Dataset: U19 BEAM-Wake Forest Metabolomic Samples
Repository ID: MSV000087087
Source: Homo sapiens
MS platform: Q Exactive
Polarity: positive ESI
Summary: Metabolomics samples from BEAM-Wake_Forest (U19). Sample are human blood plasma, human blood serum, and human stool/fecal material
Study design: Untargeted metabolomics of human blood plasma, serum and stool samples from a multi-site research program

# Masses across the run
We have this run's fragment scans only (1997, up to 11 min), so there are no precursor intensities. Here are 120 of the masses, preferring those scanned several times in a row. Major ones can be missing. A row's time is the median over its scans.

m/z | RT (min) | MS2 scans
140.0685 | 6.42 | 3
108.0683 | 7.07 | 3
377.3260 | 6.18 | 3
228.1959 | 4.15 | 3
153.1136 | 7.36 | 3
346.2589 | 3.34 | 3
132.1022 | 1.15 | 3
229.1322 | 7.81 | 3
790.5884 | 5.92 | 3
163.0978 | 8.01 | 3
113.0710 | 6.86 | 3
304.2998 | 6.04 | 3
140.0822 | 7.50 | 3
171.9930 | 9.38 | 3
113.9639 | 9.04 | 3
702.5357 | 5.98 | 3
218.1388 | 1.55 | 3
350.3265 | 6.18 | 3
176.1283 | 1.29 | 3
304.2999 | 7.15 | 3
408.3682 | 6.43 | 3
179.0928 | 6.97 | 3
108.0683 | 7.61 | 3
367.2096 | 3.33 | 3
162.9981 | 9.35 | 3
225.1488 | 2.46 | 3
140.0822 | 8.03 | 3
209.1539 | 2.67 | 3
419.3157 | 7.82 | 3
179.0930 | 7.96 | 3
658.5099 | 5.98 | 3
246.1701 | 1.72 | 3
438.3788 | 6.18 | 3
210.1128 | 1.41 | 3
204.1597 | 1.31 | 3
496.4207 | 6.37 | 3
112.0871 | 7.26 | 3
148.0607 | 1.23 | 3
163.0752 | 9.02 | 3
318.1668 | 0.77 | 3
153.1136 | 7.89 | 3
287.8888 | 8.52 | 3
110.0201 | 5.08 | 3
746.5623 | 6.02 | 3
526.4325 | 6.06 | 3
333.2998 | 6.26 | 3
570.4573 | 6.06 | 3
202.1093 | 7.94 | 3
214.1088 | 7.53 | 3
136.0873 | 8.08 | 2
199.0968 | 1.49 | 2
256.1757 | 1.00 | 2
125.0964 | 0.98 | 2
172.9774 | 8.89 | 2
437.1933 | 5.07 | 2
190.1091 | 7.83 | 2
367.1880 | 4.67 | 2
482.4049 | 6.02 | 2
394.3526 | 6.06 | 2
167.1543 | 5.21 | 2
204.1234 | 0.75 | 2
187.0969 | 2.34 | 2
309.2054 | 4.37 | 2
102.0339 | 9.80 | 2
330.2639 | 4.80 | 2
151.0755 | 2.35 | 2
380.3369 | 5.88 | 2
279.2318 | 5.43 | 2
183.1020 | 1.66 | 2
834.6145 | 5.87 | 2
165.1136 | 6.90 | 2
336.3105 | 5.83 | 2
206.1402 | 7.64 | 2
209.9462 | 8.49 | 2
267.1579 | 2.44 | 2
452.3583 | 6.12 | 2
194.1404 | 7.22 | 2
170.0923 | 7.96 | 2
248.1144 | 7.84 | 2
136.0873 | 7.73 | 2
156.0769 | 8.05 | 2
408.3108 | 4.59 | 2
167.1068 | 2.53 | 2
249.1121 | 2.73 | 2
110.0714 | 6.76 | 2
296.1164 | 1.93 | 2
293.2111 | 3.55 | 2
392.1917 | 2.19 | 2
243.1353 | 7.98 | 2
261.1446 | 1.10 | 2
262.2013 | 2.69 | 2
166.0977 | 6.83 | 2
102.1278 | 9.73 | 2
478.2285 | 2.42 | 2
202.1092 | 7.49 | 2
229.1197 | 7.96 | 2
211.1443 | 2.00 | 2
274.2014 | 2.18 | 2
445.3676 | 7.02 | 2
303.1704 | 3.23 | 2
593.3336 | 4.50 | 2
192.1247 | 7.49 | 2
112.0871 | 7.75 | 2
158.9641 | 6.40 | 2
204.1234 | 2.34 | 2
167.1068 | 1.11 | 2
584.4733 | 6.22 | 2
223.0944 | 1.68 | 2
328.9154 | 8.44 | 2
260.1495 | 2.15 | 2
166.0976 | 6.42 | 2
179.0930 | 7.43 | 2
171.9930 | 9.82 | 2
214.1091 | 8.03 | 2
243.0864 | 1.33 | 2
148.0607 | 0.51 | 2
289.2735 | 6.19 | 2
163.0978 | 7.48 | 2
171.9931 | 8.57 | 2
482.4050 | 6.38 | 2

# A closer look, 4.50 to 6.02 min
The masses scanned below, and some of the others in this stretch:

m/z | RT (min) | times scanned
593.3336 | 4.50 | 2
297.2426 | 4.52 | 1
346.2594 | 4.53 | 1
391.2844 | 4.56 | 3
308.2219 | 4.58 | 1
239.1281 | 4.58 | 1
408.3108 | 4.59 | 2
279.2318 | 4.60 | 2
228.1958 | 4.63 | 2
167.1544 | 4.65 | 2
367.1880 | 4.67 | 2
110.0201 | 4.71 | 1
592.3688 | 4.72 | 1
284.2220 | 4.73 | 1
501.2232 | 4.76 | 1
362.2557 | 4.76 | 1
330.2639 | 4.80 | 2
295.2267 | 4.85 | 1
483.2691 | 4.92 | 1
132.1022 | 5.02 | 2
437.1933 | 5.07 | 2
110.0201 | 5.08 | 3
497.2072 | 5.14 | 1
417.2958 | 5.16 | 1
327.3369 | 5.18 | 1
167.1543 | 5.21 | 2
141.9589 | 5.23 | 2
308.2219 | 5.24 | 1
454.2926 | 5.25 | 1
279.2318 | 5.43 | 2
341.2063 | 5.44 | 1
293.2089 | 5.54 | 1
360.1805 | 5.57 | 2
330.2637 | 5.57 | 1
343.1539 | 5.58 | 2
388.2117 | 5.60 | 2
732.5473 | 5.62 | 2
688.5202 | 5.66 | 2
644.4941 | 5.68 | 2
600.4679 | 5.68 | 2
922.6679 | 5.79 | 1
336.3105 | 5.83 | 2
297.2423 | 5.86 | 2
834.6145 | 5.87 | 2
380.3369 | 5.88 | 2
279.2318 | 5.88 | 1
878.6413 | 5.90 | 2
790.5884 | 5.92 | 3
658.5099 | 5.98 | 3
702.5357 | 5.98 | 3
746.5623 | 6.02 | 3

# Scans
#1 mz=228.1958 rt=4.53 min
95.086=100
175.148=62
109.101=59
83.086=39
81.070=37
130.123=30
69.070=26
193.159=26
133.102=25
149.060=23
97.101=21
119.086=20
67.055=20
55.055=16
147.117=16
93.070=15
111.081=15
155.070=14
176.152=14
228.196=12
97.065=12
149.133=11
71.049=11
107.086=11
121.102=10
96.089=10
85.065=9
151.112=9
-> Composition C13H26NO2+; not identified further. Class: Fatty Acyls.
Peak assignments: 55.055 C4H7+ | 67.055 C5H7+ | 69.070 C5H9+ | 71.049 C4H7O+ | 81.070 C6H9+ | 83.086 C6H11+ | 85.065 C5H9O+ | 93.070 C7H9+ | 95.086 C7H11+ | 97.065 C6H9O+ | 97.101 C7H13+ | 107.086 C8H11+ | 109.101 C8H13+ | 111.081 C7H11O+ | 119.086 C9H11+ | 121.102 C9H13+ | 130.123 C7H16NO+ | 133.102 C10H13+ | 147.117 C11H15+ | 149.133 C11H17+ | 151.112 C10H15O+ | 175.148 C13H19+ | 193.159 C13H21O+ | 228.196 C13H26NO2+ precursor

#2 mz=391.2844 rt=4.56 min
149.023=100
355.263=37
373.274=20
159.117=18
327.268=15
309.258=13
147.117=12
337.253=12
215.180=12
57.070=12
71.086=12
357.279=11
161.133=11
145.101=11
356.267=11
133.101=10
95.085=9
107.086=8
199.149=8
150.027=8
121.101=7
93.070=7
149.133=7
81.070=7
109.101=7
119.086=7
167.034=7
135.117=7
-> Composition C24H39O4+; not identified further. Class: Steroids and steroid derivatives.
Peak assignments: 57.070 C4H9+ | 71.086 C5H11+ | 81.070 C6H9+ | 93.070 C7H9+ | 95.085 C7H11+ | 107.086 C8H11+ | 109.101 C8H13+ | 119.086 C9H11+ | 121.101 C9H13+ | 133.101 C10H13+ | 135.117 C10H15+ | 145.101 C11H13+ | 147.117 C11H15+ | 149.023 C8H5O3+ | 149.133 C11H17+ | 159.117 C12H15+ | 161.133 C12H17+ | 167.034 C8H7O4+ | 199.149 C15H19+ | 215.180 C16H23+ | 309.258 C23H33+ | 327.268 C23H35O+ | 337.253 C24H33O+ | 355.263 C24H35O2+ | 373.274 C24H37O3+

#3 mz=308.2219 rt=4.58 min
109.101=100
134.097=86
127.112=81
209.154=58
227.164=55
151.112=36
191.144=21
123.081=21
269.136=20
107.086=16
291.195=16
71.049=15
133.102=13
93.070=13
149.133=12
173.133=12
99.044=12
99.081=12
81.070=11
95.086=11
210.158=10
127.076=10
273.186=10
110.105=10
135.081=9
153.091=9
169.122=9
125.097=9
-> Composition C18H30NO3+; not identified further.
Peak assignments: 71.049 C4H7O+ | 81.070 C6H9+ | 93.070 C7H9+ | 95.086 C7H11+ | 99.044 C5H7O2+ | 99.081 C6H11O+ | 107.086 C8H11+ | 109.101 C8H13+ | 123.081 C8H11O+ | 125.097 C8H13O+ | 127.076 C7H11O2+ | 127.112 C8H15O+ | 133.102 C10H13+ | 134.097 C9H12N+ | 135.081 C9H11O+ | 149.133 C11H17+ | 151.112 C10H15O+ | 153.091 C9H13O2+ | 169.122 C10H17O2+ | 173.133 C13H17+ | 191.144 C13H19O+ | 209.154 C13H21O2+ | 227.164 C13H23O3+ | 273.186 C18H25O2+ | 291.195 C18H27O3+

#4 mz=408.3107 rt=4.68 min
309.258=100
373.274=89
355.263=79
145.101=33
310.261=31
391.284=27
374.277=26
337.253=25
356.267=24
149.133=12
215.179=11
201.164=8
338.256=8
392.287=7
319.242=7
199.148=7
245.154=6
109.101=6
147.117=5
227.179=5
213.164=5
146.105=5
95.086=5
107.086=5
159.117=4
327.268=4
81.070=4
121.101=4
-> Formula C24H38O4, ion [M+NH4]+. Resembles 12-Ketolithocholic acid (CC(CCC(=O)O)C1CCC2C3CCC4CC(O)CCC4(C)C3CC(=O)C12C) but not peak for peak; possibly an isomer. (Lipids and lipid-like molecules > Steroids and steroid derivatives).
Peak assignments: 81.070 C6H9+ | 95.086 C7H11+ | 107.086 C8H11+ | 109.101 C8H13+ | 121.101 C9H13+ | 145.101 C11H13+ | 147.117 C11H15+ | 149.133 C11H17+ | 159.117 C12H15+ | 199.148 C15H19+ | 201.164 C15H21+ | 213.164 C16H21+ | 215.179 C16H23+ | 309.258 C23H33+ | 337.253 C24H33O+ | 355.263 C24H35O2+ | 373.274 C24H37O3+ | 391.284 C24H39O4+

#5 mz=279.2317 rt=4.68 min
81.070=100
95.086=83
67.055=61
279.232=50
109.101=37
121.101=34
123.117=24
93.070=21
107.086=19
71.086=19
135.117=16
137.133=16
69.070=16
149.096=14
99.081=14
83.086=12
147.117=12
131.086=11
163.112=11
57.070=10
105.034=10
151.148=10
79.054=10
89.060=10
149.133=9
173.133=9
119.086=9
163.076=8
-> Composition C18H31O2+; not identified further. Class: Fatty Acyls.
Peak assignments: 57.070 C4H9+ | 67.055 C5H7+ | 69.070 C5H9+ | 71.086 C5H11+ | 79.054 C6H7+ | 81.070 C6H9+ | 83.086 C6H11+ | 93.070 C7H9+ | 95.086 C7H11+ | 99.081 C6H11O+ | 105.034 C7H5O+ | 107.086 C8H11+ | 109.101 C8H13+ | 119.086 C9H11+ | 121.101 C9H13+ | 123.117 C9H15+ | 131.086 C10H11+ | 135.117 C10H15+ | 137.133 C10H17+ | 147.117 C11H15+ | 149.096 C10H13O+ | 149.133 C11H17+ | 151.148 C11H19+ | 163.112 C11H15O+ | 279.232 C18H31O2+ precursor

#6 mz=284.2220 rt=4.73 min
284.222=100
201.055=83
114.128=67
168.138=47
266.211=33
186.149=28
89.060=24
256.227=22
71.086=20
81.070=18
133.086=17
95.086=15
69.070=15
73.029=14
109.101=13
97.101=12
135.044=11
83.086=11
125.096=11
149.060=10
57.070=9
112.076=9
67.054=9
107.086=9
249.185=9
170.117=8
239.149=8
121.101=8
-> Composition C16H30NO3+; not identified further.
Peak assignments: 57.070 C4H9+ | 67.054 C5H7+ | 69.070 C5H9+ | 71.086 C5H11+ | 73.029 C3H5O2+ | 81.070 C6H9+ | 83.086 C6H11+ | 95.086 C7H11+ | 97.101 C7H13+ | 107.086 C8H11+ | 109.101 C8H13+ | 112.076 C6H10NO+ | 114.128 C7H16N+ | 121.101 C9H13+ | 125.096 C8H13O+ | 135.044 C8H7O2+ | 149.060 C9H9O2+ | 168.138 C10H18NO+ | 170.117 C9H16NO2+ | 186.149 C10H20NO2+ | 249.185 C16H25O2+ | 256.227 C15H30NO2+ | 266.211 C16H28NO2+ | 284.222 C16H30NO3+ precursor

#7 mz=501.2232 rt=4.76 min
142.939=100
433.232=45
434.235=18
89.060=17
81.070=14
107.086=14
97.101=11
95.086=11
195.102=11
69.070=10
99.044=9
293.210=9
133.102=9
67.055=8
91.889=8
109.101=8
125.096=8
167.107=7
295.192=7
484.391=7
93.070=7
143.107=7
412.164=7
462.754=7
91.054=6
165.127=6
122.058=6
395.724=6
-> Small ions: 167.107 C10H15O2+, 165.127 C11H17O+, 143.107 C8H15O2+, 133.102 C10H13+, 125.096 C8H13O+, 109.101 C8H13+, 107.086 C8H11+, 99.044 C5H7O2+, 97.101 C7H13+, 95.086 C7H11+, 93.070 C7H9+, 91.054 C7H7+, 89.060 C4H9O2+, 81.070 C6H9+, 69.070 C5H9+, 67.055 C5H7+.

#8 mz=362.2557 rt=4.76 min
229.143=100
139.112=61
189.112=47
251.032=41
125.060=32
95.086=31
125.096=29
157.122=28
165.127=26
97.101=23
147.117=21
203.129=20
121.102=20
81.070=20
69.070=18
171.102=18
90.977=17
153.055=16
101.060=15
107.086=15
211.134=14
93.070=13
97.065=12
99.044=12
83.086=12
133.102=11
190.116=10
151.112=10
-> Small ions: 171.102 C9H15O3+, 157.122 C9H17O2+, 153.055 C8H9O3+, 151.112 C10H15O+, 147.117 C11H15+, 139.112 C9H15O+, 133.102 C10H13+, 125.096 C8H13O+, 125.060 C7H9O2+, 121.102 C9H13+, 107.086 C8H11+, 101.060 C5H9O2+, 99.044 C5H7O2+, 97.101 C7H13+, 97.065 C6H9O+, 95.086 C7H11+, 93.070 C7H9+, 83.086 C6H11+, 81.070 C6H9+, 69.070 C5H9+.

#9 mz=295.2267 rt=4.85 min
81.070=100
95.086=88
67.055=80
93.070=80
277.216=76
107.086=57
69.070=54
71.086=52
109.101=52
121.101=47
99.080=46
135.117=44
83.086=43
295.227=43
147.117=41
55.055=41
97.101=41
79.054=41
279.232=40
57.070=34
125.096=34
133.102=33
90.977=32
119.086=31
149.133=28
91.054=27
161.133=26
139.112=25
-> Composition C18H31O3+; not identified further.
Peak assignments: 55.055 C4H7+ | 57.070 C4H9+ | 67.055 C5H7+ | 69.070 C5H9+ | 71.086 C5H11+ | 79.054 C6H7+ | 81.070 C6H9+ | 83.086 C6H11+ | 91.054 C7H7+ | 93.070 C7H9+ | 95.086 C7H11+ | 97.101 C7H13+ | 99.080 C6H11O+ | 107.086 C8H11+ | 109.101 C8H13+ | 119.086 C9H11+ | 121.101 C9H13+ | 125.096 C8H13O+ | 133.102 C10H13+ | 135.117 C10H15+ | 139.112 C9H15O+ | 147.117 C11H15+ | 149.133 C11H17+ | 161.133 C12H17+ | 277.216 C18H29O2+ | 295.227 C18H31O3+ precursor

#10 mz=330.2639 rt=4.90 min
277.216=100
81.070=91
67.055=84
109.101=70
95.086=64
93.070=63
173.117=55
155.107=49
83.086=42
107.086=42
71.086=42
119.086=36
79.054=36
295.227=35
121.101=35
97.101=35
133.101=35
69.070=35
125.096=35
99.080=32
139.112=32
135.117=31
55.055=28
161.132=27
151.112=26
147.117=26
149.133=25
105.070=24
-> C18H36NO4+; most likely C18H32O4 as [M+NH4]+. No structure assigned.
Peak assignments: 55.055 C4H7+ | 67.055 C5H7+ | 69.070 C5H9+ | 71.086 C5H11+ | 79.054 C6H7+ | 81.070 C6H9+ | 83.086 C6H11+ | 93.070 C7H9+ | 95.086 C7H11+ | 97.101 C7H13+ | 99.080 C6H11O+ | 105.070 C8H9+ | 107.086 C8H11+ | 109.101 C8H13+ | 119.086 C9H11+ | 121.101 C9H13+ | 125.096 C8H13O+ | 133.101 C10H13+ | 135.117 C10H15+ | 139.112 C9H15O+ | 147.117 C11H15+ | 149.133 C11H17+ | 151.112 C10H15O+ | 155.107 C9H15O2+ | 161.132 C12H17+ | 173.117 C9H17O3+ | 277.216 C18H29O2+ | 295.227 C18H31O3+

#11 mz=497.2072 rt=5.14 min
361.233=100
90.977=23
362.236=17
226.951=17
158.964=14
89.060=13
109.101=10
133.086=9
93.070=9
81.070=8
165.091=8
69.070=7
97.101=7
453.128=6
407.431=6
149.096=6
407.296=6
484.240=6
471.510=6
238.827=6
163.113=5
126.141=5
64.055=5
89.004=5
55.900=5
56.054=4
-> Small ions: 165.091 C10H13O2+, 149.096 C10H13O+, 133.086 C6H13O3+, 109.101 C8H13+, 97.101 C7H13+, 93.070 C7H9+, 89.060 C4H9O2+, 81.070 C6H9+, 69.070 C5H9+.

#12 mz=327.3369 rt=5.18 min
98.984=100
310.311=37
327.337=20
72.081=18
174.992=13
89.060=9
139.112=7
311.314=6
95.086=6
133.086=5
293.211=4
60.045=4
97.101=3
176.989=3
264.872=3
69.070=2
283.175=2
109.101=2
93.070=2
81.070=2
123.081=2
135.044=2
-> Losses from the precursor: NH3 to 310.311. Small ions: 95.086 C7H11+, 89.060 C4H9O2+, 72.081 C4H10N+.

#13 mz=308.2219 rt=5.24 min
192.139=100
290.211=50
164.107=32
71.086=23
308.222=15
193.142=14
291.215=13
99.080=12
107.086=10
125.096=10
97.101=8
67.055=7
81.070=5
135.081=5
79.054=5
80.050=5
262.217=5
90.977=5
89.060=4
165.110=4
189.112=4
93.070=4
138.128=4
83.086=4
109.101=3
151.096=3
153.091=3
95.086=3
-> C18H30NO3+; most likely C18H29NO3 as [M+H]+. No structure assigned.
Peak assignments: 67.055 C5H7+ | 71.086 C5H11+ | 79.054 C6H7+ | 80.050 C5H6N+ | 81.070 C6H9+ | 97.101 C7H13+ | 99.080 C6H11O+ | 107.086 C8H11+ | 125.096 C8H13O+ | 135.081 C9H11O+ | 164.107 C10H14NO+ | 192.139 C12H18NO+ | 262.217 C17H28NO+ | 290.211 C18H28NO2+ | 308.222 C18H30NO3+ precursor

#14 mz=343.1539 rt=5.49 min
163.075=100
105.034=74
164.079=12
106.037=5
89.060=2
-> Composition C20H23O5+; not identified further. Class: Benzene and substituted derivatives.
Peak assignments: 105.034 C7H5O+ | 163.075 C10H11O2+

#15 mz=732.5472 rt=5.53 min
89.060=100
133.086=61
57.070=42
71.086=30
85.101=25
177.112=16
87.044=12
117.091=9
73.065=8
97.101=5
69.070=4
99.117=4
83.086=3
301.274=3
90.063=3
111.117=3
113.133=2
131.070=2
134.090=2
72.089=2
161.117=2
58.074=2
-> C36H78NO13+; most likely C36H74O13 as [M+NH4]+. No structure assigned. Class: Organooxygen compounds.
Peak assignments: 57.070 C4H9+ | 71.086 C5H11+ | 73.065 C4H9O+ | 85.101 C6H13+ | 87.044 C4H7O2+ | 89.060 C4H9O2+ | 97.101 C7H13+ | 117.091 C6H13O2+ | 133.086 C6H13O3+ | 177.112 C8H17O4+
Structure candidates for C36H74O13 [M+NH4]+, most likely first: CCCCCCCCCCCCOCCOCCOCCOCCOCCOCCOCCOCCOCCOCCOCCOCCO (0.46) | other (0.54)

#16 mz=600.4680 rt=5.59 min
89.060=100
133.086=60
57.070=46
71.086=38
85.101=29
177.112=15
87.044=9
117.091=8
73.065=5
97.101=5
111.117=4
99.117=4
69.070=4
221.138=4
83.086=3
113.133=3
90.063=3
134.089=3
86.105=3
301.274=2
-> Level 2: Polidocanol | C30H62O10 | [M+NH4]+ | CCCCCCCCCCCCOCCOCCOCCOCCOCCOCCOCCOCCOCCO Chain isomers are possible. Belongs to Organic oxygen compounds > Organooxygen compounds.
Peak assignments: 57.070 C4H9+ | 69.070 C5H9+ | 71.086 C5H11+ | 73.065 C4H9O+ | 83.086 C6H11+ | 85.101 C6H13+ | 87.044 C4H7O2+ | 89.060 C4H9O2+ | 97.101 C7H13+ | 99.117 C7H15+ | 111.117 C8H15+ | 113.133 C8H17+ | 117.091 C6H13O2+ | 133.086 C6H13O3+ | 177.112 C8H17O4+ | 221.138 C10H21O5+ | 301.274 C18H37O3+

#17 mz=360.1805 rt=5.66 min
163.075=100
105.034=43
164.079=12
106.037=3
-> [M+NH4]+ of C20H22O5; best candidate, uncertain: Di(propylene glycol) dibenzoate, CC(COCC(C)OC(=O)c1ccccc1)OC(=O)c1ccccc1. Class: Benzene and substituted derivatives.
Peak assignments: 105.034 C7H5O+ | 163.075 C10H11O2+
Structure candidates for C20H22O5 [M+NH4]+, most likely first: Di(propylene glycol) dibenzoate, CC(COCC(C)OC(=O)c1ccccc1)OC(=O)c1ccccc1 (0.63) | 2-(2-benzoyloxypropoxy)propyl benzoate, CC(COC(=O)c1ccccc1)OCC(C)OC(=O)c1ccccc1 (0.14) | 2-(1-benzoyloxypropan-2-yloxy)propyl benzoate, CC(COC(=O)c1ccccc1)OC(C)COC(=O)c1ccccc1 (0.06) | 3-(3-benzoyloxypropoxy)propyl benzoate, O=C(OCCCOCCCOC(=O)c1ccccc1)c1ccccc1 (0.04) | other (0.13)

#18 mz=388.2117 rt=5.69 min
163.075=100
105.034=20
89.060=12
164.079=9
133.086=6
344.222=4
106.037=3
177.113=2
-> C22H30NO5+; most likely C22H26O5 as [M+NH4]+. No structure assigned.
Peak assignments: 105.034 C7H5O+ | 163.075 C10H11O2+ | 344.222 C21H30NO3+

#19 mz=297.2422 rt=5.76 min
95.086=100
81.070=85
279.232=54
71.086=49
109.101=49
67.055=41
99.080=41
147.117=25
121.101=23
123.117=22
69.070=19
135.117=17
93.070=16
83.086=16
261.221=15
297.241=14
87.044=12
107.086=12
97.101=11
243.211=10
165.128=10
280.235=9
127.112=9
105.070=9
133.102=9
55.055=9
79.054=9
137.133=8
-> Composition C18H33O3+; not identified further.
Peak assignments: 55.055 C4H7+ | 67.055 C5H7+ | 69.070 C5H9+ | 71.086 C5H11+ | 79.054 C6H7+ | 81.070 C6H9+ | 83.086 C6H11+ | 87.044 C4H7O2+ | 93.070 C7H9+ | 95.086 C7H11+ | 97.101 C7H13+ | 99.080 C6H11O+ | 105.070 C8H9+ | 107.086 C8H11+ | 109.101 C8H13+ | 121.101 C9H13+ | 123.117 C9H15+ | 127.112 C8H15O+ | 133.102 C10H13+ | 135.117 C10H15+ | 137.133 C10H17+ | 147.117 C11H15+ | 165.128 C11H17O+ | 243.211 C18H27+ | 261.221 C18H29O+ | 279.232 C18H31O2+ | 297.241 C18H33O3+ precursor

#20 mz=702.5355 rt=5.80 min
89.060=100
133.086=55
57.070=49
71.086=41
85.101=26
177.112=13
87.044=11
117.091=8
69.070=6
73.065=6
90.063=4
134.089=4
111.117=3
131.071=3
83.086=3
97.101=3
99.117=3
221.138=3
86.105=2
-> C35H76NO12+; most likely C35H72O12 as [M+NH4]+. No structure assigned. Class: Organooxygen compounds.
Peak assignments: 57.070 C4H9+ | 69.070 C5H9+ | 71.086 C5H11+ | 73.065 C4H9O+ | 85.101 C6H13+ | 87.044 C4H7O2+ | 89.060 C4H9O2+ | 117.091 C6H13O2+ | 133.086 C6H13O3+ | 177.112 C8H17O4+

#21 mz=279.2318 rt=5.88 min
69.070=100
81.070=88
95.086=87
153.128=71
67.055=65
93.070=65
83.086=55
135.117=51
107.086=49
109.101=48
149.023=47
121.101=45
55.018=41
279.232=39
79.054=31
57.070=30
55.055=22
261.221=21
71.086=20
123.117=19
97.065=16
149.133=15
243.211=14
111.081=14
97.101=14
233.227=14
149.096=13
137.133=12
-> Composition C18H31O2+; not identified further. Class: Fatty Acyls.
Peak assignments: 55.018 C3H3O+ | 55.055 C4H7+ | 57.070 C4H9+ | 67.055 C5H7+ | 69.070 C5H9+ | 71.086 C5H11+ | 79.054 C6H7+ | 81.070 C6H9+ | 83.086 C6H11+ | 93.070 C7H9+ | 95.086 C7H11+ | 97.065 C6H9O+ | 97.101 C7H13+ | 107.086 C8H11+ | 109.101 C8H13+ | 111.081 C7H11O+ | 121.101 C9H13+ | 123.117 C9H15+ | 135.117 C10H15+ | 137.133 C10H17+ | 149.096 C10H13O+ | 149.133 C11H17+ | 153.128 C10H17O+ | 233.227 C17H29+ | 243.211 C18H27+ | 261.221 C18H29O+ | 279.232 C18H31O2+ precursor

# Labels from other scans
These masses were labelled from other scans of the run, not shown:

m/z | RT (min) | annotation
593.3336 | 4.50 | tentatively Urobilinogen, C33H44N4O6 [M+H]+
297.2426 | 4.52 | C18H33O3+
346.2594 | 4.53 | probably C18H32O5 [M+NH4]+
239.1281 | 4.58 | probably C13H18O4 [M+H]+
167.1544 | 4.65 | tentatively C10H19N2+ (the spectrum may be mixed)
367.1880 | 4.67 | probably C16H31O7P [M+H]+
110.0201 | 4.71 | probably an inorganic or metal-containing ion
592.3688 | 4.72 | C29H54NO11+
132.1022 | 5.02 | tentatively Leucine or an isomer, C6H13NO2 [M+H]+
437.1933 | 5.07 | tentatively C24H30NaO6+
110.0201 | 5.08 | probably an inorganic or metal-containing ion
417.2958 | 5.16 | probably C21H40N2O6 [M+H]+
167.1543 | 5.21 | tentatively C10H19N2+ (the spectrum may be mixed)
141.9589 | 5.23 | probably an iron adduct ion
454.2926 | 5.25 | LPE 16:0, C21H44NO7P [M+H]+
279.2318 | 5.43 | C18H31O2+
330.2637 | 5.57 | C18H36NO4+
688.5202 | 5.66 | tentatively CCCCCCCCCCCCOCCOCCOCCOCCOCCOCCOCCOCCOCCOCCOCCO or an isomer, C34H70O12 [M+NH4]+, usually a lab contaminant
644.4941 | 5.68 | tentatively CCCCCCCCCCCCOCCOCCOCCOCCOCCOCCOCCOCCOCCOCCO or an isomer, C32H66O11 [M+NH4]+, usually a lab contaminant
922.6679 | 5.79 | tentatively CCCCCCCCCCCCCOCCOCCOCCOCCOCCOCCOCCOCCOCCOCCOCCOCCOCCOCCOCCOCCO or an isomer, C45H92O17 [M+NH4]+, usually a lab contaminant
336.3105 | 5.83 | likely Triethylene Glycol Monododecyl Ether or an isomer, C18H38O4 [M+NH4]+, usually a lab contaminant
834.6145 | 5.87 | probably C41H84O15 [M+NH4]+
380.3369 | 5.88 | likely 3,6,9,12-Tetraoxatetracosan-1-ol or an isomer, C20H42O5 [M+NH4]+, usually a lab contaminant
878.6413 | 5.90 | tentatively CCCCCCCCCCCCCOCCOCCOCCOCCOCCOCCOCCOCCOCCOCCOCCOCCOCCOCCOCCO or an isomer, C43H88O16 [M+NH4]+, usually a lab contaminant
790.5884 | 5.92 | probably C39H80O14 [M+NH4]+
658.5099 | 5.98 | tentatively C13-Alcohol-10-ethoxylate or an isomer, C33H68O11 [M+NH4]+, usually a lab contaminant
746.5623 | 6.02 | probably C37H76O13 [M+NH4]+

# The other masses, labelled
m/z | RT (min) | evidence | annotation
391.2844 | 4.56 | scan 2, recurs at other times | C24H39O4+ (perhaps background, or a peak's tail)
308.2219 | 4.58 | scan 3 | C18H30NO3+
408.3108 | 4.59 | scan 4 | tentatively 12-Ketolithocholic acid or an isomer, C24H38O4 [M+NH4]+
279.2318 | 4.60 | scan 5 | C18H31O2+
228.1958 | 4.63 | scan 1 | C13H26NO2+
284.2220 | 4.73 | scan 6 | C16H30NO3+
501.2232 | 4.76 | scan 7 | not assigned
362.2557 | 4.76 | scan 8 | not assigned
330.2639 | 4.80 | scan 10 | probably C18H32O4 [M+NH4]+
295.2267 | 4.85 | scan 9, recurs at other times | C18H31O3+ (perhaps background, or a peak's tail)
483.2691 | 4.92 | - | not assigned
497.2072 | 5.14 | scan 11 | not assigned
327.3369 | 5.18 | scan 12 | not assigned
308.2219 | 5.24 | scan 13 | probably C18H29NO3 [M+H]+
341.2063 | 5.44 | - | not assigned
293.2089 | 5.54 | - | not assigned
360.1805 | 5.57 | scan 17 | tentatively Di(propylene glycol) dibenzoate, C20H22O5 [M+NH4]+, usually a lab contaminant
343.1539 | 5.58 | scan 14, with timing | probably [M+H]+ of the molecule that gives 360.1805 (tentatively Di(propylene glycol) dibenzoate), usually a lab contaminant
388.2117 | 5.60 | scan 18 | probably C22H26O5 [M+NH4]+
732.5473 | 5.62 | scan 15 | probably C36H74O13 [M+NH4]+, in a PEG-type series, so probably a contaminant
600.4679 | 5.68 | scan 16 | putatively Polidocanol or an isomer, C30H62O10 [M+NH4]+, usually a lab contaminant
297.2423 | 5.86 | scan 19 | C18H33O3+
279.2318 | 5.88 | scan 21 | C18H31O2+
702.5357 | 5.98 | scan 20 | probably C35H72O12 [M+NH4]+

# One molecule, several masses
- At 5.57 min, 2 masses probably come from one molecule, tentatively Di(propylene glycol) dibenzoate (C20H22O5), usually a lab contaminant: 360.1805 [M+NH4]+ and 343.1539 [M+H]+.